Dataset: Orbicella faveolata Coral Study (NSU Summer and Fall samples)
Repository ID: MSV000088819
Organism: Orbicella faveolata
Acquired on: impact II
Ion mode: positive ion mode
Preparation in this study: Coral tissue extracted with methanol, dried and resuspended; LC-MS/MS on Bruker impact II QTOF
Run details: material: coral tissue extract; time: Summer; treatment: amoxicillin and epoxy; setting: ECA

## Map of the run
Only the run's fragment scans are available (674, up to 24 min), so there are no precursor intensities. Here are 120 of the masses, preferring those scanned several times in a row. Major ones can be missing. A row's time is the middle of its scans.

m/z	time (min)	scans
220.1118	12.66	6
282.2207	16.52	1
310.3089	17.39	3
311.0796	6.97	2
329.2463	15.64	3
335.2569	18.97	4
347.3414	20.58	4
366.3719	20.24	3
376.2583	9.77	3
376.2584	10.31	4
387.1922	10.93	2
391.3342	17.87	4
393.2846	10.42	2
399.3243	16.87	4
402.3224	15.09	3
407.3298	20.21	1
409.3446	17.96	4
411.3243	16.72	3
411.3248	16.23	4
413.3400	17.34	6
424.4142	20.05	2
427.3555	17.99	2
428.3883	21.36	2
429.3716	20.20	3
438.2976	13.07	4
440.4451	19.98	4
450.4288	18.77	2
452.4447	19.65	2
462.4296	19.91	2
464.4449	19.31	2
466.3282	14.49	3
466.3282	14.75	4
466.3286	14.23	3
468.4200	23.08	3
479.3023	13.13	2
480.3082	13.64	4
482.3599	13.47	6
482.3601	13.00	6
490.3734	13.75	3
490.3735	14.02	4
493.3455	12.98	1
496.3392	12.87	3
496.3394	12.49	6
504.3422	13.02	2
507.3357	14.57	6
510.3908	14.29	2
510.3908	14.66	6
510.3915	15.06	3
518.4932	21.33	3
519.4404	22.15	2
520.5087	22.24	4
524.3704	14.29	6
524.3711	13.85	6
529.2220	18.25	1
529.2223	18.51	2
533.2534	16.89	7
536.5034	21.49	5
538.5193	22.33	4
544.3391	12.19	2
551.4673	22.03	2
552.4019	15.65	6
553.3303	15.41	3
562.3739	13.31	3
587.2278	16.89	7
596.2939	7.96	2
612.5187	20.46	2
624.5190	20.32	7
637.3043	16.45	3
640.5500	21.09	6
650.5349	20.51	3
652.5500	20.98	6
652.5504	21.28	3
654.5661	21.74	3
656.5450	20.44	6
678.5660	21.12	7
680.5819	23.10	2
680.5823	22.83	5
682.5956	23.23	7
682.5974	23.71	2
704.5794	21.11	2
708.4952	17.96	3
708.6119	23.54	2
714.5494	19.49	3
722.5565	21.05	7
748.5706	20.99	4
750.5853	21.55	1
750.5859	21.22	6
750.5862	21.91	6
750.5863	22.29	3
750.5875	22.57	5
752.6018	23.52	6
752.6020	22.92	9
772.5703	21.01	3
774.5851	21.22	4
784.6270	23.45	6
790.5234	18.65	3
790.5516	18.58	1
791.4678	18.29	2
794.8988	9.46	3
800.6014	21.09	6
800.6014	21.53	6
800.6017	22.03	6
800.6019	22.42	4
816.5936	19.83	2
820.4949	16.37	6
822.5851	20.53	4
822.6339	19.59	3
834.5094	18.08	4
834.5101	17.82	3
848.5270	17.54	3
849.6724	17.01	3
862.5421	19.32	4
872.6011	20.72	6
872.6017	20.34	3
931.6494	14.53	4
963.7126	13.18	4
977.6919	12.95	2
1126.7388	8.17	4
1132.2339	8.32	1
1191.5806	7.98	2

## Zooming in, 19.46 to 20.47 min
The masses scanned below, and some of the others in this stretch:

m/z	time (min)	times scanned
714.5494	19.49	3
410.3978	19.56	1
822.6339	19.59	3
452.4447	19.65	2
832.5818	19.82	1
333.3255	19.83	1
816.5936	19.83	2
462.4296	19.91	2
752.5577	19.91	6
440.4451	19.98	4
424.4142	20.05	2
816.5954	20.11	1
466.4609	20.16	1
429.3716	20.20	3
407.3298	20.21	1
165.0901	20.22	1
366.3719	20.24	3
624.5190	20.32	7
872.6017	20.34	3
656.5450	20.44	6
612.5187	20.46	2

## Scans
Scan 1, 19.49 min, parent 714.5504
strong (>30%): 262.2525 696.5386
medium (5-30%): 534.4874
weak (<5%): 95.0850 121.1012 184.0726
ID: Probably HexCer 34:2;O3, C40H75NO9, as [M+H]+.
Assigned peaks: 262.2525 C18H32N+; 534.4874 C34H64NO3+ (C6H12O6 lost); 696.5386 C40H74NO8+ (H2O lost)

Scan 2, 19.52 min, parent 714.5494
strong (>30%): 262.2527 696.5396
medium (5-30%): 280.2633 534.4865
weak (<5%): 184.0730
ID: Probably HexCer 34:2;O3, C40H75NO9, as [M+H]+.
Assigned peaks: 262.2527 C18H32N+; 280.2633 C18H34NO+; 534.4865 C34H64NO3+ (C6H12O6 lost); 696.5396 C40H74NO8+ (H2O lost)

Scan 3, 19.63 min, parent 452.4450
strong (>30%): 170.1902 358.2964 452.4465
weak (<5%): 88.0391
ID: Best ion formula, uncertain: C29H58NO2+.
Assigned peaks: 88.0391 C3H6NO2+; 170.1902 C11H24N+; 452.4465 C29H58NO2+ (precursor)

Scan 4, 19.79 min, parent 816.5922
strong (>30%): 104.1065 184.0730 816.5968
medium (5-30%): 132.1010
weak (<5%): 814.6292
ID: Best ion formula, uncertain: C48H83NO7P+. This scan alone may not settle the call.
Assigned peaks: 104.1065 C5H14NO+; 132.1010 C6H14NO2+; 184.0730 C5H15NO4P+; 816.5968 C48H83NO7P+ (precursor)

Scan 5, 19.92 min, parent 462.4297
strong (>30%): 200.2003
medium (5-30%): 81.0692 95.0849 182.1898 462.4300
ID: Ion C28H57NNaO2+, likely [M+Na]+ of C28H57NO2; structure open. Another ion of the same compound would help confirm this.
Assigned peaks: 81.0692 C6H9+; 95.0849 C7H11+; 182.1898 C12H24N+; 200.2003 C12H26NO+; 462.4300 C28H57NNaO2+ (precursor)

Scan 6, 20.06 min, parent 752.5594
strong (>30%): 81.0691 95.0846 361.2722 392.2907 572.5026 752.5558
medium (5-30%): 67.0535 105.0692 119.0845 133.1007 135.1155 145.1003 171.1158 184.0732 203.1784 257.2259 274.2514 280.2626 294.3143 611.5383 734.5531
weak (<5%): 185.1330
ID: Best ion formula, uncertain: C43H79NO7P+.
Assigned peaks: 67.0535 C5H7+; 81.0691 C6H9+; 95.0846 C7H11+; 105.0692 C8H9+; 119.0845 C9H11+; 133.1007 C10H13+; 135.1155 C10H15+; 145.1003 C11H13+; 171.1158 C13H15+; 184.0732 C5H15NO4P+; 203.1784 C15H23+; 257.2259 C19H29+; 274.2514 C19H32N+; 280.2626 C18H34NO+; 294.3143 C20H40N+; 361.2722 C23H37O3+; 392.2907 C20H43NO4P+; 572.5026 C37H66NO3+ (C6H13O4P lost); 611.5383 C41H71O3+ (C2H8NO4P lost); 752.5558 C43H79NO7P+ (precursor)

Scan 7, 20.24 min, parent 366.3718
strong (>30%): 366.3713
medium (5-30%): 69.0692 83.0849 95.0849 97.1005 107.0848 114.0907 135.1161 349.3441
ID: A weak lead: FA 24:1 amide, C24H47NO, [M+H]+.
Assigned peaks: 69.0692 C5H9+; 83.0849 C6H11+; 95.0849 C7H11+; 97.1005 C7H13+; 107.0848 C8H11+; 114.0907 C6H12NO+; 135.1161 C10H15+; 349.3441 C24H45O+ (NH3 lost); 366.3713 C24H48NO+ (precursor)

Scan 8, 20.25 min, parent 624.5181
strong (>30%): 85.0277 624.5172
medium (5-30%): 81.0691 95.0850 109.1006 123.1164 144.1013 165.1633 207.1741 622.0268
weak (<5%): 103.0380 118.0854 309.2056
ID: Formula candidates: C37H70NO6+, score 0.89. Under C37H70NO6+: assigned product ions: 309.2056 C18H29O4+, 207.1741 C14H23O+, 165.1633 C12H21+, 123.1164 C9H15+, 109.1006 C8H13+, 103.0380 C4H7O3+, 95.0850 C7H11+, 85.0277 C4H5O2+, 81.0691 C6H9+.

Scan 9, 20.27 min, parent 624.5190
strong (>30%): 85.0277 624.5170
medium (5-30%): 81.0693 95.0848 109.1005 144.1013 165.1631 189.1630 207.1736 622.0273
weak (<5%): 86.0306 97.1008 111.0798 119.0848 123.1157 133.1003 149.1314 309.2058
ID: Formula candidates: C37H70NO6+, score 0.88. Under C37H70NO6+: assigned ions: 309.2058 C18H29O4+, 207.1736 C14H23O+, 189.1630 C14H21+, 165.1631 C12H21+, 149.1314 C11H17+, 133.1003 C10H13+, 123.1157 C9H15+, 109.1005 C8H13+, 97.1008 C7H13+, 95.0848 C7H11+, 85.0277 C4H5O2+, 81.0693 C6H9+.

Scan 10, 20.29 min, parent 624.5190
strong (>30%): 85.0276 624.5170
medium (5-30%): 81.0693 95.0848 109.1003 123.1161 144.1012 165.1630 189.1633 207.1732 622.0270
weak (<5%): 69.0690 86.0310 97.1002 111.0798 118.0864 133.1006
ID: Formula candidates: C37H70NO6+, score 0.88. Under C37H70NO6+: peaks explained: 207.1732 C14H23O+, 189.1633 C14H21+, 165.1630 C12H21+, 133.1006 C10H13+, 123.1161 C9H15+, 109.1003 C8H13+, 97.1002 C7H13+, 95.0848 C7H11+, 85.0276 C4H5O2+, 81.0693 C6H9+, 69.0690 C5H9+.

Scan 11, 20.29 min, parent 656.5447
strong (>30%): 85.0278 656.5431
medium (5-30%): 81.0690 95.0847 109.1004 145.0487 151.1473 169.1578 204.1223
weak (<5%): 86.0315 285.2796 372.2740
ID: Fragments with one fitting formula: 151.1473 C11H19+, 109.1004 C8H13+, 95.0847 C7H11+, 85.0278 C4H5O2+, 81.0690 C6H9+.

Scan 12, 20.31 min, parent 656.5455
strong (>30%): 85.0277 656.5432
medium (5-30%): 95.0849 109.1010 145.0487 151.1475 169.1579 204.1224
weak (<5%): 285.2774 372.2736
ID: Fragments with one fitting formula: 151.1475 C11H19+, 109.1010 C8H13+, 95.0849 C7H11+, 85.0277 C4H5O2+.

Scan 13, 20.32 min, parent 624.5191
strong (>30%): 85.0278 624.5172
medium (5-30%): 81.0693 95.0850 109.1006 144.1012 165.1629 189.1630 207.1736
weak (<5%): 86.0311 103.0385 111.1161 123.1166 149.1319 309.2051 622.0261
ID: Formula candidates: C37H70NO6+, score 0.88. Under C37H70NO6+: fragment formulas: 309.2051 C18H29O4+, 207.1736 C14H23O+, 189.1630 C14H21+, 165.1629 C12H21+, 149.1319 C11H17+, 123.1166 C9H15+, 109.1006 C8H13+, 103.0385 C4H7O3+, 95.0850 C7H11+, 85.0278 C4H5O2+, 81.0693 C6H9+.

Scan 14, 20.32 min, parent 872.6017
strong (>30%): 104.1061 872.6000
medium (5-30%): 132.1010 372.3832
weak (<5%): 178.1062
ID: Best ion formula, uncertain: C54H82NO8+.
Assigned peaks: 104.1061 C5H14NO+; 132.1010 C6H14NO2+; 178.1062 C7H16NO4+; 372.3832 C23H50NO2+; 872.6000 C54H82NO8+ (precursor)

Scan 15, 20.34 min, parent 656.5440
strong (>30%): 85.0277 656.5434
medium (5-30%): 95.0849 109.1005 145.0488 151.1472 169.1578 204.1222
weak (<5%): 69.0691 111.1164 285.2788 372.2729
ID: Fragments with one fitting formula: 151.1472 C11H19+, 109.1005 C8H13+, 95.0849 C7H11+, 85.0277 C4H5O2+.

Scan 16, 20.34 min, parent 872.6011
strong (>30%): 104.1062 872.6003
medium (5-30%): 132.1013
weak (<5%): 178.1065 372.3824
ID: Best ion formula, uncertain: C54H82NO8+.
Assigned peaks: 104.1062 C5H14NO+; 132.1013 C6H14NO2+; 178.1065 C7H16NO4+; 372.3824 C23H50NO2+; 872.6003 C54H82NO8+ (precursor)

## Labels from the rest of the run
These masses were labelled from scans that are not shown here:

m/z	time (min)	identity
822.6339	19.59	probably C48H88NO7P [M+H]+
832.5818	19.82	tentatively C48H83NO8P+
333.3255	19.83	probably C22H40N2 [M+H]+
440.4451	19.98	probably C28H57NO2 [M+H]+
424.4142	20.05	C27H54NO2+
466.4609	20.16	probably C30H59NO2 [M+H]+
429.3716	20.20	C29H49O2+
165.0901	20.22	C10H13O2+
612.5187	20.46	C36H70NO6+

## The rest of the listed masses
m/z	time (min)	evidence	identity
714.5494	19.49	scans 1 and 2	likely HexCer 34:2;O3, C40H75NO9 [M+H]+
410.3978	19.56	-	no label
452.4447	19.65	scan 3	tentatively C29H58NO2+
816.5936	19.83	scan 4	tentatively C48H83NO7P+
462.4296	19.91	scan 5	probably C28H57NO2 [M+Na]+
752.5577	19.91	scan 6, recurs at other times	tentatively C43H79NO7P+ (perhaps background, or a peak's tail)
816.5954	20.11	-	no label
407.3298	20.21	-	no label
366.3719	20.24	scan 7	tentatively FA 24:1 amide, C24H47NO [M+H]+, usually a lab contaminant
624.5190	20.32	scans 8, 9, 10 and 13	no label
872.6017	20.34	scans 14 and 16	tentatively C54H82NO8+
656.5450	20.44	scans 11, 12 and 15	no label